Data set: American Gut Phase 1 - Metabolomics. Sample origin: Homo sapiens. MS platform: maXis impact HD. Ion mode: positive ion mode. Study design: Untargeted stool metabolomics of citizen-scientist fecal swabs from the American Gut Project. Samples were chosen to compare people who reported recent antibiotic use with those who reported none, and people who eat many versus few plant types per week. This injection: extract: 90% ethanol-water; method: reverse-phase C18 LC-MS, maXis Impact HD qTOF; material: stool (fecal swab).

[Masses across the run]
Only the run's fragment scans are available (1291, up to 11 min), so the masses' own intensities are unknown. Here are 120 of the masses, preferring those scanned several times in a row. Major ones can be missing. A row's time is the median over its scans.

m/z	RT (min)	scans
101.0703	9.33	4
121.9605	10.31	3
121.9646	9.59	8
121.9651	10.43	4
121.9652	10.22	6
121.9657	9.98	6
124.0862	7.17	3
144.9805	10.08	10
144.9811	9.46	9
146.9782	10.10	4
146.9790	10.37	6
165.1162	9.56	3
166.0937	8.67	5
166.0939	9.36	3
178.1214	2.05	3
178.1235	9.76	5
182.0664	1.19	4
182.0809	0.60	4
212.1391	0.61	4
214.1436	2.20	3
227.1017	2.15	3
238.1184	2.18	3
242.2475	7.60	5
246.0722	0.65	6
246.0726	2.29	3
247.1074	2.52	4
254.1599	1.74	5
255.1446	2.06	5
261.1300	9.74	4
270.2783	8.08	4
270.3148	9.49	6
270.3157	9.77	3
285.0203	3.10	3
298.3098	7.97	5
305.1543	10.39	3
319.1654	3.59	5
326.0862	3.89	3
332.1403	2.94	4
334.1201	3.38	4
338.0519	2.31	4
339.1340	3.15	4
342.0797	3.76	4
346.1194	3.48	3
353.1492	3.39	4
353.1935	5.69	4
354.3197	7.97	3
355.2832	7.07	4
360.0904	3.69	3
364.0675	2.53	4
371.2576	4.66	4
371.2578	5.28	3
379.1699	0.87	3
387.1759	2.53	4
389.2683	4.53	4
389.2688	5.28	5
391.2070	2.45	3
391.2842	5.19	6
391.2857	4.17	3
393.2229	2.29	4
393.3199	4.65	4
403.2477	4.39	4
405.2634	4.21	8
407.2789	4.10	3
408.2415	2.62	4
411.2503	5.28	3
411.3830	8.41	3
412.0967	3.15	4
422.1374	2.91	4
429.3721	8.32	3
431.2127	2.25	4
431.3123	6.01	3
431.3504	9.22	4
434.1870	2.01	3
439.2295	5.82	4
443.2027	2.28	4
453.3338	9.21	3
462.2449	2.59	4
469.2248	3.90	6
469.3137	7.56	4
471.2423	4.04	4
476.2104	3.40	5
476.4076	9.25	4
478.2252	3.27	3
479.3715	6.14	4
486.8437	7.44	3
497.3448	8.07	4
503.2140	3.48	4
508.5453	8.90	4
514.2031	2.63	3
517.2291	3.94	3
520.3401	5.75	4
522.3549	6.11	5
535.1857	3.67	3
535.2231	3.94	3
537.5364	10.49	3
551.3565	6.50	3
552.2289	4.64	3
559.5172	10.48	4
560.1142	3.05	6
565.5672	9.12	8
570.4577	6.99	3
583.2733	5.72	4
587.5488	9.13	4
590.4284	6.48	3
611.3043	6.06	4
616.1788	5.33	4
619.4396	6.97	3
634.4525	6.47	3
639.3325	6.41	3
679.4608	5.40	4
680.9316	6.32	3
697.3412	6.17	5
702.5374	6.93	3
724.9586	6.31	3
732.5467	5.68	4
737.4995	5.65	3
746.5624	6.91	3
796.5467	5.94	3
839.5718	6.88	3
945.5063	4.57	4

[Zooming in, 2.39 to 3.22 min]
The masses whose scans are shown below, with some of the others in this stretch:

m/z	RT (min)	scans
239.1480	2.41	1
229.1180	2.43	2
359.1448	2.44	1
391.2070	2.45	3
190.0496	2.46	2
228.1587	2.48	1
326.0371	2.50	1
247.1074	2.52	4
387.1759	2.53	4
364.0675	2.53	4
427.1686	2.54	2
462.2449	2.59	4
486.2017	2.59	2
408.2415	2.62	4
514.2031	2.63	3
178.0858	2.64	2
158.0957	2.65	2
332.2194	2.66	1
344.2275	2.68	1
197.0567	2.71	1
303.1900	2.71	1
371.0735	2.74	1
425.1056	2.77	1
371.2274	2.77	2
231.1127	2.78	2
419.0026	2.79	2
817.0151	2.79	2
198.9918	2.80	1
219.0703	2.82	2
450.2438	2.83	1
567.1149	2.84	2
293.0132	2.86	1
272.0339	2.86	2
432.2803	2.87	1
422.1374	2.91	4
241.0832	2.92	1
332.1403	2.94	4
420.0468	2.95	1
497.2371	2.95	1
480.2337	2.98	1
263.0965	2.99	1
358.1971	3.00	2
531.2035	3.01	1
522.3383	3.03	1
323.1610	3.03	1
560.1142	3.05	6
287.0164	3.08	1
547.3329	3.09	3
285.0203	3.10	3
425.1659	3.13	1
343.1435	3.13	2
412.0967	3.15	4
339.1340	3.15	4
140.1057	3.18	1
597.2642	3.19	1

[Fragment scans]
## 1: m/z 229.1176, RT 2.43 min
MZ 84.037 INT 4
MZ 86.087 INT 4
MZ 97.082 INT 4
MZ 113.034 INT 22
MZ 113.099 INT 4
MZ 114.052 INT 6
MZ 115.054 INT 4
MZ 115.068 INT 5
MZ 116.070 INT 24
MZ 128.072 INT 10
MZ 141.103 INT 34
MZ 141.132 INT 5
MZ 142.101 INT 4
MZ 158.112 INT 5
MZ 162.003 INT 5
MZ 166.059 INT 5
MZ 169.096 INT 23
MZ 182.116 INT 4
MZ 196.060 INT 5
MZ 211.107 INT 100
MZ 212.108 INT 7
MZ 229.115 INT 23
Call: C10H17N2O4+; most likely C10H16N2O4 as [M+H]+. No structure assigned. Estimated probability 0.92.
Candidates for C10H16N2O4 [M+H]+, with the chance of each: CC(C)CC1NC(=O)C(CC(=O)O)NC1=O: 0.43; 2-(5-butan-2-yl-3,6-dioxopiperazin-2-yl)acetic acid, CCC(C)C1NC(=O)C(CC(=O)O)NC1=O (in silico): 0.03; not listed: 0.54

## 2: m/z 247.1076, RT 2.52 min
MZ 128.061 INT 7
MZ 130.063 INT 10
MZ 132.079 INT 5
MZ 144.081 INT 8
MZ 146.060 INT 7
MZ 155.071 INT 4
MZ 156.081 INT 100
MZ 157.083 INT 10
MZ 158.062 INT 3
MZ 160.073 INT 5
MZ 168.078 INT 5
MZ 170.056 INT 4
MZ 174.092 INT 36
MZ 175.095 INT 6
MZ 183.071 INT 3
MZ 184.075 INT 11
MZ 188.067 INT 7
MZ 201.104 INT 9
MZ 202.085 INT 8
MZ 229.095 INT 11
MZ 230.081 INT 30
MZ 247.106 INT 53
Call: C13H15N2O3+; most likely C13H14N2O3 as [M+H]+. No structure assigned. Estimated probability 0.93.
Candidates for C13H14N2O3 [M+H]+, with the chance of each: O=C(O)C1Cc2c([nH]c3ccccc23)C(CO)N1: 0.43; 2-amino-5-(1H-indol-3-yl)-4-oxopentanoic acid, NC(CC(=O)Cc1c[nH]c2ccccc12)C(=O)O: 0.04; not listed: 0.53

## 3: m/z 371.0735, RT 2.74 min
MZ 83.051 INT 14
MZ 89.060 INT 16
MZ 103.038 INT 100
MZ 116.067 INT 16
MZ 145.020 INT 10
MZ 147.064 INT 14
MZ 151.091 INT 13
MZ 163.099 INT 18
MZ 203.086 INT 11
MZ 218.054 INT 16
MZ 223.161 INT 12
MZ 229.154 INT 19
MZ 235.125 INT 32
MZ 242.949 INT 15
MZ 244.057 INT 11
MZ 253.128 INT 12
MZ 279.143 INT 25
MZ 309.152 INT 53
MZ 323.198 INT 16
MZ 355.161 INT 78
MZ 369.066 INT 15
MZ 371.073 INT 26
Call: Low-mass fragments fit 103.038 C4H7O3+, 89.060 C4H9O2+. Possible markers: 89.060 (polyethylene glycol unit). Formula: undetermined. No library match.

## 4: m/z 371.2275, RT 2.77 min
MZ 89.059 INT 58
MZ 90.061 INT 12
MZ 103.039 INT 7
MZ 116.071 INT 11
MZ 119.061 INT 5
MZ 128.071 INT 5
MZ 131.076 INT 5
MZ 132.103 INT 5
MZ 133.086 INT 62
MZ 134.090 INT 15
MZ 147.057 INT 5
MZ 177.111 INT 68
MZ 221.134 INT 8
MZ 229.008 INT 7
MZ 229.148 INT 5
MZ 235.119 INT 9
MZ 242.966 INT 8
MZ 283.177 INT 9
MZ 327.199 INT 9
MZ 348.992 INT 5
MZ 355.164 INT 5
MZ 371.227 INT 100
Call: Composition C16H35O9+; not identified further. Estimated probability 0.98.

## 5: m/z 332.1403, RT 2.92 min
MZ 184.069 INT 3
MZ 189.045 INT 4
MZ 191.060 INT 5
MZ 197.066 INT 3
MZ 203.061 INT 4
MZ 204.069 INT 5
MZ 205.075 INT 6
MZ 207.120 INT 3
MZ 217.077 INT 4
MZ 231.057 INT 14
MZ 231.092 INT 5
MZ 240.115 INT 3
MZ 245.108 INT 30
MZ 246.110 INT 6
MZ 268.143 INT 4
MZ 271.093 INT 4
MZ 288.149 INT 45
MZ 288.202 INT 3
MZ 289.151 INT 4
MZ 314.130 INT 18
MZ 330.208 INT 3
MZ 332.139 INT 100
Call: C17H19FN3O3+; most likely C17H18FN3O3 as [M+H]+. No structure assigned. Estimated probability 1.00.

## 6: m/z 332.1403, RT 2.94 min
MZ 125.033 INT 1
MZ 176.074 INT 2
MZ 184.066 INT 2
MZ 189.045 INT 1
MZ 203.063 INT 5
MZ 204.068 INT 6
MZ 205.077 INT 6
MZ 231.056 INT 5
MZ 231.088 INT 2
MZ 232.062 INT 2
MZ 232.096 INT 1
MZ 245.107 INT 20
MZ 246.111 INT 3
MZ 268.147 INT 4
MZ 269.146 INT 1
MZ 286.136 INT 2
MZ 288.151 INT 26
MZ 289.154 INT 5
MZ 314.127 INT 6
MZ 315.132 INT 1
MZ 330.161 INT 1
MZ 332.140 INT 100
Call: C17H19FN3O3+; most likely C17H18FN3O3 as [M+H]+. No structure assigned. Estimated probability 0.96.

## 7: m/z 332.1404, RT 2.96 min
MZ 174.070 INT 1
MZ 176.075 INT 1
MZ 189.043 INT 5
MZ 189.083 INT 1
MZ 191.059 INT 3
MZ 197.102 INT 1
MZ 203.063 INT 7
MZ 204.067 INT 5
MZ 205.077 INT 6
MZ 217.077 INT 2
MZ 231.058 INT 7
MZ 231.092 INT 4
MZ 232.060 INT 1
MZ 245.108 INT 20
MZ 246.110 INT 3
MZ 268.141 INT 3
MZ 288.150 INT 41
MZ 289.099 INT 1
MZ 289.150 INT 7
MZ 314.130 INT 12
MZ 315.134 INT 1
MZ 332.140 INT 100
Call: C17H19FN3O3+; most likely C17H18FN3O3 as [M+H]+. No structure assigned. Estimated probability 0.95.

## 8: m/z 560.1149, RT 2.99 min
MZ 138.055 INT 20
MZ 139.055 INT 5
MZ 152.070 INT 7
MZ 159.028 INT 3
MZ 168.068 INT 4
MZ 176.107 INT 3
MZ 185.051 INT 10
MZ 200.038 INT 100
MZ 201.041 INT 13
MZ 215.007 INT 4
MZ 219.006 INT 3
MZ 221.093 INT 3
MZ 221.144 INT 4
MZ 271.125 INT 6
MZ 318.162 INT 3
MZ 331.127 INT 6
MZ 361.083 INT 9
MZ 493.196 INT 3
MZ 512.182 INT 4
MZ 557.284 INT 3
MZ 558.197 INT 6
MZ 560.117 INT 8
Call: C22H24F2N3O10S+; most likely C22H23F2N3O10S as [M+H]+. No structure assigned. This scan alone may not settle the call. Estimated probability 0.70.
Candidates for C22H23F2N3O10S [M+H]+, with the chance of each: COc1ccnc(CS(=O)c2nc3ccc(OC(F)F)cc3n2C2OC(C(=O)O)C(O)C(O)C2O)c1OC (in silico): 0.11; not listed: 0.89

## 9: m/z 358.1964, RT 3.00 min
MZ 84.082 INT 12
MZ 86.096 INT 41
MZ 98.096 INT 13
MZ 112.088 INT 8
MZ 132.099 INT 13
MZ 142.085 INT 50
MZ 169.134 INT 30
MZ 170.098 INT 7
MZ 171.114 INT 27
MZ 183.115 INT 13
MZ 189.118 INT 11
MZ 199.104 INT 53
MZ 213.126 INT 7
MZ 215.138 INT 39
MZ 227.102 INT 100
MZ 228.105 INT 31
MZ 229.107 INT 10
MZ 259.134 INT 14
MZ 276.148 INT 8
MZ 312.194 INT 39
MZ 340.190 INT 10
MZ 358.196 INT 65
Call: C16H28N3O6+; most likely C16H27N3O6 as [M+H]+. No structure assigned. This scan alone may not settle the call. Estimated probability 0.89.

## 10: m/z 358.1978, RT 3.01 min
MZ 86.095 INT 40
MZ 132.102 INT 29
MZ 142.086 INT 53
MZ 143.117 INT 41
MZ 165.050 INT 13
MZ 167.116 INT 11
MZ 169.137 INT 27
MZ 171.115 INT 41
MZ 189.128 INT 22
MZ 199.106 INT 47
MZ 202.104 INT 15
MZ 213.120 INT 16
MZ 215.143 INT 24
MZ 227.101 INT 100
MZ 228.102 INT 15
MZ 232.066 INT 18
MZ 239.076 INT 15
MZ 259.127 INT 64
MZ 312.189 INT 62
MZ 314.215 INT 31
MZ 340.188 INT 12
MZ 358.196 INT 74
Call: C16H28N3O6+; most likely C16H27N3O6 as [M+H]+. No structure assigned. Estimated probability 0.90.

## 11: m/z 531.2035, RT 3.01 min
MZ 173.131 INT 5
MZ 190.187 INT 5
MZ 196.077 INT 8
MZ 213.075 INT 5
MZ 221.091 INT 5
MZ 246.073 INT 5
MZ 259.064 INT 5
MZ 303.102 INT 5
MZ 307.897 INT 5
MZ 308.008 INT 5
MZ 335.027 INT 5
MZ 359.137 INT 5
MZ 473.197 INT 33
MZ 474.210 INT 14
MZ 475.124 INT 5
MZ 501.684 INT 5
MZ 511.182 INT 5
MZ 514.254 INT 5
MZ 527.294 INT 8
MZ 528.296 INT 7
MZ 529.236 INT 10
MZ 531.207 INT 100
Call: Formula: undetermined. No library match.

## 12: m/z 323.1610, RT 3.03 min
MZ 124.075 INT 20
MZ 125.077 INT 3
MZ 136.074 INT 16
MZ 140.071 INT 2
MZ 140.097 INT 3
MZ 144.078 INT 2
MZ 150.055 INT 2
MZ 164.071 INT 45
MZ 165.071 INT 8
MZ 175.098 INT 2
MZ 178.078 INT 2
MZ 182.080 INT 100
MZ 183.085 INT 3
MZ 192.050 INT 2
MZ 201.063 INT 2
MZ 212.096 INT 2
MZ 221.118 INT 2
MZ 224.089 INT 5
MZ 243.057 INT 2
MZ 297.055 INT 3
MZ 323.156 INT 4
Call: Ion formula probably C16H23N2O5+. Estimated probability 0.51.

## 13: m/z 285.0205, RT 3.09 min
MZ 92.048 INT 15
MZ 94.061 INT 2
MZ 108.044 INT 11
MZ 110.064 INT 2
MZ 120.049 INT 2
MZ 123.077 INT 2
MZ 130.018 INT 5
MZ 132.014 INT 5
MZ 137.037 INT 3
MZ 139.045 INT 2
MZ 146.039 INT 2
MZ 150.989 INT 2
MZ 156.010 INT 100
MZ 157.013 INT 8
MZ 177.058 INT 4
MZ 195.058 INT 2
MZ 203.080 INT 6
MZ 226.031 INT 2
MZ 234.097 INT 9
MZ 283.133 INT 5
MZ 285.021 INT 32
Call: Tentatively Sulfaclozine, Nc1ccc(S(=O)(=O)Nc2cncc(Cl)n2)cc1 (C10H9ClN4O2S, [M+H]+). This scan alone may not settle the call. Estimated probability 0.52.
Candidates for C10H9ClN4O2S [M+H]+, with the chance of each: Sulfaclozine, Nc1ccc(S(=O)(=O)Nc2cncc(Cl)n2)cc1: 0.52; Sulfachloropyridazine, Nc1ccc(S(=O)(=O)Nc2ccc(Cl)nn2)cc1: 0.33; sulfachlorpyrazine, Nc1ccc(S(=O)(=O)Nc2cnc(Cl)cn2)cc1: 0.03; not listed: 0.12

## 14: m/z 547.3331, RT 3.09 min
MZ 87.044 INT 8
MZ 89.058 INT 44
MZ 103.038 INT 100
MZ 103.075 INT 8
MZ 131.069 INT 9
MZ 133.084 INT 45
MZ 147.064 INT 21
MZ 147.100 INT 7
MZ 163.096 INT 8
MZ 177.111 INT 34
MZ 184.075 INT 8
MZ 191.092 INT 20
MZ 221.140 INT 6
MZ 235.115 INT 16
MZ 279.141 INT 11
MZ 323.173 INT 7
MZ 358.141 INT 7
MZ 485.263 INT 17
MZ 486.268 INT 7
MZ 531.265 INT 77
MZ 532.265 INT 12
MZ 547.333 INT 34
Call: Ion formula probably C24H51O13+. This scan alone may not settle the call.

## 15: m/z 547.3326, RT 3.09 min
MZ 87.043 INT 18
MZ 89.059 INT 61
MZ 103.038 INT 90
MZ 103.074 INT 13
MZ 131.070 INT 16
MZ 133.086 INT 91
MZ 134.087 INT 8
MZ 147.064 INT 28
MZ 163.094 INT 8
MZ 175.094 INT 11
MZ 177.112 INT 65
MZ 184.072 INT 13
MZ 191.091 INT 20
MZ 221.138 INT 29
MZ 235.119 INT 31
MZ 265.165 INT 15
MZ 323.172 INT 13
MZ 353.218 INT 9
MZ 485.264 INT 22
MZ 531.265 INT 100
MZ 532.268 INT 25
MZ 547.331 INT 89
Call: Composition C24H51O13+; not identified further. Estimated probability 0.94.

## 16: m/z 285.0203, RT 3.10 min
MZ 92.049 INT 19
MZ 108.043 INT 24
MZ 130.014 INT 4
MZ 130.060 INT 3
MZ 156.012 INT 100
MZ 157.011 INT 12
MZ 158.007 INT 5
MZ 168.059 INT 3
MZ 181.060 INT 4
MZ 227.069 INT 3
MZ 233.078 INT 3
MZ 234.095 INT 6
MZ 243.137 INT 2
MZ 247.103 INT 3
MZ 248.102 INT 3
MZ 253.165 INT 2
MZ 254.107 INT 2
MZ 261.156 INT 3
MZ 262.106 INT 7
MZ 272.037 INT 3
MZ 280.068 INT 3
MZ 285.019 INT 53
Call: Tentatively Sulfaclozine, Nc1ccc(S(=O)(=O)Nc2cncc(Cl)n2)cc1 (C10H9ClN4O2S, [M+H]+). This scan alone may not settle the call. Estimated probability 0.52.
Candidates for C10H9ClN4O2S [M+H]+, with the chance of each: Sulfaclozine, Nc1ccc(S(=O)(=O)Nc2cncc(Cl)n2)cc1: 0.52; Sulfachloropyridazine, Nc1ccc(S(=O)(=O)Nc2ccc(Cl)nn2)cc1: 0.33; sulfachlorpyrazine, Nc1ccc(S(=O)(=O)Nc2cnc(Cl)cn2)cc1: 0.03; not listed: 0.12

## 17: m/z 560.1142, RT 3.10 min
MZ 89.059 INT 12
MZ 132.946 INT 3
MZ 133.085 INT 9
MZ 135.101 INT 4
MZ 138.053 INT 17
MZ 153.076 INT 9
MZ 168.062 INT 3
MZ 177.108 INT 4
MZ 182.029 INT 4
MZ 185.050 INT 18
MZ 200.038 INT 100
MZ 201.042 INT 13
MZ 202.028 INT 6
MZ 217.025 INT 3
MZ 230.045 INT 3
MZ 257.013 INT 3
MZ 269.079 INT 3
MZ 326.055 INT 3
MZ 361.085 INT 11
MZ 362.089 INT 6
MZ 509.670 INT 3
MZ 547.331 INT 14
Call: Ion formula probably C22H24F2N3O10S+. This scan alone may not settle the call. Estimated probability 0.70.
Candidates for C22H23F2N3O10S [M+H]+, with the chance of each: COc1ccnc(CS(=O)c2nc3ccc(OC(F)F)cc3n2C2OC(C(=O)O)C(O)C(O)C2O)c1OC (in silico): 0.11; not listed: 0.89

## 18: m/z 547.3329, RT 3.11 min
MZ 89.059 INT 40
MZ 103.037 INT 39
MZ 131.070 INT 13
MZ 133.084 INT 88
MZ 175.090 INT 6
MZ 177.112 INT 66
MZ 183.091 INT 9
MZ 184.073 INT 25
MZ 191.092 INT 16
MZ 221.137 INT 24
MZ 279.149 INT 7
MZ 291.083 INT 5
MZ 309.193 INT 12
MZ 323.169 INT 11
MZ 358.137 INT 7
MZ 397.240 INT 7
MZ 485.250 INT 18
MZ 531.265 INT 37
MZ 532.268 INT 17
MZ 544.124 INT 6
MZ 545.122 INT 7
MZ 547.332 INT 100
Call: Composition C24H51O13+; not identified further. This scan alone may not settle the call.

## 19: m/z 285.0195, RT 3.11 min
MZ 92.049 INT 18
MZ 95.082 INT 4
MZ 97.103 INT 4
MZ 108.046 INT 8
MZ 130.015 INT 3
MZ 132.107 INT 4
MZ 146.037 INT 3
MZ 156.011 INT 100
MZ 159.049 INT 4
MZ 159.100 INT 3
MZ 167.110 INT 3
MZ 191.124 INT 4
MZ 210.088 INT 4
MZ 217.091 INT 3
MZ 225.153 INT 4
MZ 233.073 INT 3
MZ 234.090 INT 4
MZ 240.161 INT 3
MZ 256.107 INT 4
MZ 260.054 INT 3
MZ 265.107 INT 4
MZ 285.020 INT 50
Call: Tentatively Sulfachloropyridazine, Nc1ccc(S(=O)(=O)Nc2ccc(Cl)nn2)cc1 (C10H9ClN4O2S, [M+H]+). Estimated probability 0.58.
Candidates for C10H9ClN4O2S [M+H]+, with the chance of each: Sulfachloropyridazine, Nc1ccc(S(=O)(=O)Nc2ccc(Cl)nn2)cc1: 0.58; Sulfaclozine, Nc1ccc(S(=O)(=O)Nc2cncc(Cl)n2)cc1: 0.26; sulfachlorpyrazine, Nc1ccc(S(=O)(=O)Nc2cnc(Cl)cn2)cc1: 0.03; not listed: 0.13

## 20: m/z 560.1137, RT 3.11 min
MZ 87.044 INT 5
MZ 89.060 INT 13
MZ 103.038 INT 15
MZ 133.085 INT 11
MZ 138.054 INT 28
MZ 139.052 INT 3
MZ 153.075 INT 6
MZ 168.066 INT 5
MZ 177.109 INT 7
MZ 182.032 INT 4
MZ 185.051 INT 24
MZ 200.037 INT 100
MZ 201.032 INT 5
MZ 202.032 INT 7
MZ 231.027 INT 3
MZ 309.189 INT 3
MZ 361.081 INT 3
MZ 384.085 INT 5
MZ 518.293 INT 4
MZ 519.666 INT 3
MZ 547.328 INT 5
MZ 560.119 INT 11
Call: Ion formula probably C22H24F2N3O10S+. This scan alone may not settle the call. Estimated probability 0.68.
Candidates for C22H23F2N3O10S [M+H]+, with the chance of each: COc1ccnc(CS(=O)c2nc3ccc(OC(F)F)cc3n2C2OC(C(=O)O)C(O)C(O)C2O)c1OC (in silico): 0.11; not listed: 0.89

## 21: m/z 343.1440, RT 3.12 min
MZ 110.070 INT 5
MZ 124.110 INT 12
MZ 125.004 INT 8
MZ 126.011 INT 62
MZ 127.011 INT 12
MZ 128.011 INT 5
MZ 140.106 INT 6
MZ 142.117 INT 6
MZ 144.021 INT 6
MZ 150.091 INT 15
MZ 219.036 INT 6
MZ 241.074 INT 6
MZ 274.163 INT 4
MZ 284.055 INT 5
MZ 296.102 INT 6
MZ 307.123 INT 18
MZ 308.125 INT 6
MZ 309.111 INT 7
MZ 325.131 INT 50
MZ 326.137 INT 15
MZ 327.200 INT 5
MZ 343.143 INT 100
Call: Losses from the precursor: 2 H2O to 307.123. Ion formula probably C22H19N2O2+.

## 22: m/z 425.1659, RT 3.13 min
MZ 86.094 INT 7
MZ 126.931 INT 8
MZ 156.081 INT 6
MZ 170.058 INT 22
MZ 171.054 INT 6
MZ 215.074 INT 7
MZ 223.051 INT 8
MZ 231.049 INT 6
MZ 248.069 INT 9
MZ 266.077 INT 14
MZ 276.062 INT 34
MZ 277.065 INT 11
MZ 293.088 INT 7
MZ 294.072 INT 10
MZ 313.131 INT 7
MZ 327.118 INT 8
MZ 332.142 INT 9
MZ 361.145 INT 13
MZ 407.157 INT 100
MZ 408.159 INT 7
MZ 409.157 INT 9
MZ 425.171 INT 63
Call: Losses from the precursor: H2O to 407.157. Low-mass fragments fit 156.081 C11H10N+. Tentative formulas, best first: C18H25N4O8+, score 0.30. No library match.

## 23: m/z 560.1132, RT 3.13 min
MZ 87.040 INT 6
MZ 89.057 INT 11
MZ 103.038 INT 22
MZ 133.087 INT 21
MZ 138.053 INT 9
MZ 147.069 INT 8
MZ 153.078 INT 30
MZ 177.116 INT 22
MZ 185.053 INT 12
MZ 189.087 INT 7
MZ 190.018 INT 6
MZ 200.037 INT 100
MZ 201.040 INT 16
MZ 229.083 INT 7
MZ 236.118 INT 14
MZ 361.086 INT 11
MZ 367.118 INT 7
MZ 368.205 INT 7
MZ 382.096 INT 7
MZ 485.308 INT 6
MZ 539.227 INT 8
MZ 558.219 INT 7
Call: Ion formula probably C22H24F2N3O10S+. This scan alone may not settle the call. Estimated probability 0.70.
Candidates for C22H23F2N3O10S [M+H]+, with the chance of each: COc1ccnc(CS(=O)c2nc3ccc(OC(F)F)cc3n2C2OC(C(=O)O)C(O)C(O)C2O)c1OC (in silico): 0.11; not listed: 0.89

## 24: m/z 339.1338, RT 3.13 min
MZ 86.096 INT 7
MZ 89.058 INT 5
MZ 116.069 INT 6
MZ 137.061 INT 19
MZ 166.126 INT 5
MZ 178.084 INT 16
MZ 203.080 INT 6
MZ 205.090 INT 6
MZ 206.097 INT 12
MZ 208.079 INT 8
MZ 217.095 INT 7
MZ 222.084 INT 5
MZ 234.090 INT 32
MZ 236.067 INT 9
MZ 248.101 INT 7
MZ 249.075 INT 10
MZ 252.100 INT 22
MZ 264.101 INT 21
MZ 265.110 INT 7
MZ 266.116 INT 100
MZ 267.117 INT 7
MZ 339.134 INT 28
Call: C19H19N2O4+; most likely C19H18N2O4 as [M+H]+. No structure assigned. Estimated probability 0.98.

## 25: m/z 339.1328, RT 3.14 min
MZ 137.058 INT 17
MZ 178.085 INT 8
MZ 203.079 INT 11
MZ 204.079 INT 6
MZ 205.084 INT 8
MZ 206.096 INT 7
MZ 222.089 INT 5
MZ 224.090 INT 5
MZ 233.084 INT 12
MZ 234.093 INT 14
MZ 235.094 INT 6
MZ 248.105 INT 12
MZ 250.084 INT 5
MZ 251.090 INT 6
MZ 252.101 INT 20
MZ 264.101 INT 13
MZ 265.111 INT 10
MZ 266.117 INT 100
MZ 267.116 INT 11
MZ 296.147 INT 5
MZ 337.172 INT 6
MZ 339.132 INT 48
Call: Losses from the precursor: C2H5NO2 to 264.101. Tentatively COc1cc(C2NC(C(=O)O)Cc3c2[nH]c2ccccc32)ccc1O or a related isomer (C19H18N2O4, [M+H]+). Estimated probability 0.52. Likely class: Harmala alkaloids.
Candidates for C19H18N2O4 [M+H]+, with the chance of each: COc1cc(C2NC(C(=O)O)Cc3c2[nH]c2ccccc32)ccc1O: 0.36; COc1ccc(C2NC(C(=O)O)Cc3c2[nH]c2ccccc32)cc1O: 0.19; not listed: 0.45

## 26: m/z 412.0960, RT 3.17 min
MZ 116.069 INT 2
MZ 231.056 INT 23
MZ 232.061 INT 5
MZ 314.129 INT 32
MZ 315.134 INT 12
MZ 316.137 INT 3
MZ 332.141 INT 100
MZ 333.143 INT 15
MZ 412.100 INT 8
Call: [M+H]+ of C17H18FN3O6S, probably sulfociprofloxacin, O=C(O)c1cn(C2CC2)c2cc(N3CCN(S(=O)(=O)O)CC3)c(F)cc2c1=O. Estimated probability 0.76.
Candidates for C17H18FN3O6S [M+H]+, with the chance of each: sulfociprofloxacin, O=C(O)c1cn(C2CC2)c2cc(N3CCN(S(=O)(=O)O)CC3)c(F)cc2c1=O: 0.76; not listed: 0.24

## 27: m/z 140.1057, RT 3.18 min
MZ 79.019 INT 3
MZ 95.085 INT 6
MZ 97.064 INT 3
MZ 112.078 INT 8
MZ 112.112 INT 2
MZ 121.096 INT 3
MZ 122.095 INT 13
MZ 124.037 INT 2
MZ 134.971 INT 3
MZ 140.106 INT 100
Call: Losses from the precursor: H2O to 122.095, CH3NO to 95.085. Low-mass fragments fit 112.112 C7H14N+, 95.085 C7H11+. Formula: undetermined. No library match.

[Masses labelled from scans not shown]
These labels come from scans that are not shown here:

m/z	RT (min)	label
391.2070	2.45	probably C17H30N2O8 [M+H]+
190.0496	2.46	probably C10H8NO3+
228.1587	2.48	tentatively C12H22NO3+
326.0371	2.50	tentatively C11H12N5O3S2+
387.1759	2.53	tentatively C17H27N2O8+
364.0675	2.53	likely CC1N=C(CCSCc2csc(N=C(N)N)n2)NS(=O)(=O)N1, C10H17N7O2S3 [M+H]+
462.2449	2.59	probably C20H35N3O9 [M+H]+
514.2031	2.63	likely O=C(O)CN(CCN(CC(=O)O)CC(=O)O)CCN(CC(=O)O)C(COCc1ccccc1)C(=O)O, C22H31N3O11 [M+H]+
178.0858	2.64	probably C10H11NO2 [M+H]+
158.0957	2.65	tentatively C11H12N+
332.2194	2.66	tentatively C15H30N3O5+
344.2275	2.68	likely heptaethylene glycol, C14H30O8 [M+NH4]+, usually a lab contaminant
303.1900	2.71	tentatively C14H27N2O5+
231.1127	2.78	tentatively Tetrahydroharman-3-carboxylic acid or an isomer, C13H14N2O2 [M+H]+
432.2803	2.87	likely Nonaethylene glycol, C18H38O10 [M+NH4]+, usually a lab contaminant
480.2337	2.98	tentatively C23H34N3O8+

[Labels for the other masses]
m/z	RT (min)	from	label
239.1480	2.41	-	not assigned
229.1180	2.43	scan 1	probably C10H16N2O4 [M+H]+
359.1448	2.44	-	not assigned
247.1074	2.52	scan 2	probably C13H14N2O3 [M+H]+
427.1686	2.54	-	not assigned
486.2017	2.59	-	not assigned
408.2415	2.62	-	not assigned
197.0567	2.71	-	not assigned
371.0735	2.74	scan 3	not assigned
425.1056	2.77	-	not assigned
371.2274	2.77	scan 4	C16H35O9+
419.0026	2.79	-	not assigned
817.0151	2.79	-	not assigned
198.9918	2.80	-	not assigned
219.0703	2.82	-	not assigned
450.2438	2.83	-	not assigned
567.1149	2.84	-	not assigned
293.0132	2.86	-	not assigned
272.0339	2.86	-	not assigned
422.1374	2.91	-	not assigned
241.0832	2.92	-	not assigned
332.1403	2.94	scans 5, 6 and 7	probably C17H18FN3O3 [M+H]+
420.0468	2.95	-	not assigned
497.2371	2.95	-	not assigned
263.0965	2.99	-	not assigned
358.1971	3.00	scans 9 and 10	probably C16H27N3O6 [M+H]+
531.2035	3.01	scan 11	not assigned
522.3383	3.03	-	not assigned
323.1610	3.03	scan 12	tentatively C16H23N2O5+
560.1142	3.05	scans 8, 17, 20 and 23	probably C22H23F2N3O10S [M+H]+
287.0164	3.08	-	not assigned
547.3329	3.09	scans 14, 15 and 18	tentatively C24H51O13+
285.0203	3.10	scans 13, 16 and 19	tentatively Sulfaclozine, C10H9ClN4O2S [M+H]+, often an added standard
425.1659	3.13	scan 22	not assigned
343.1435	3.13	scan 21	tentatively C22H19N2O2+
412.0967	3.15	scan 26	likely sulfociprofloxacin, C17H18FN3O6S [M+H]+
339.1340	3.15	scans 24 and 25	tentatively COc1cc(C2NC(C(=O)O)Cc3c2[nH]c2ccccc32)ccc1O or an isomer, C19H18N2O4 [M+H]+
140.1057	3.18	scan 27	not assigned
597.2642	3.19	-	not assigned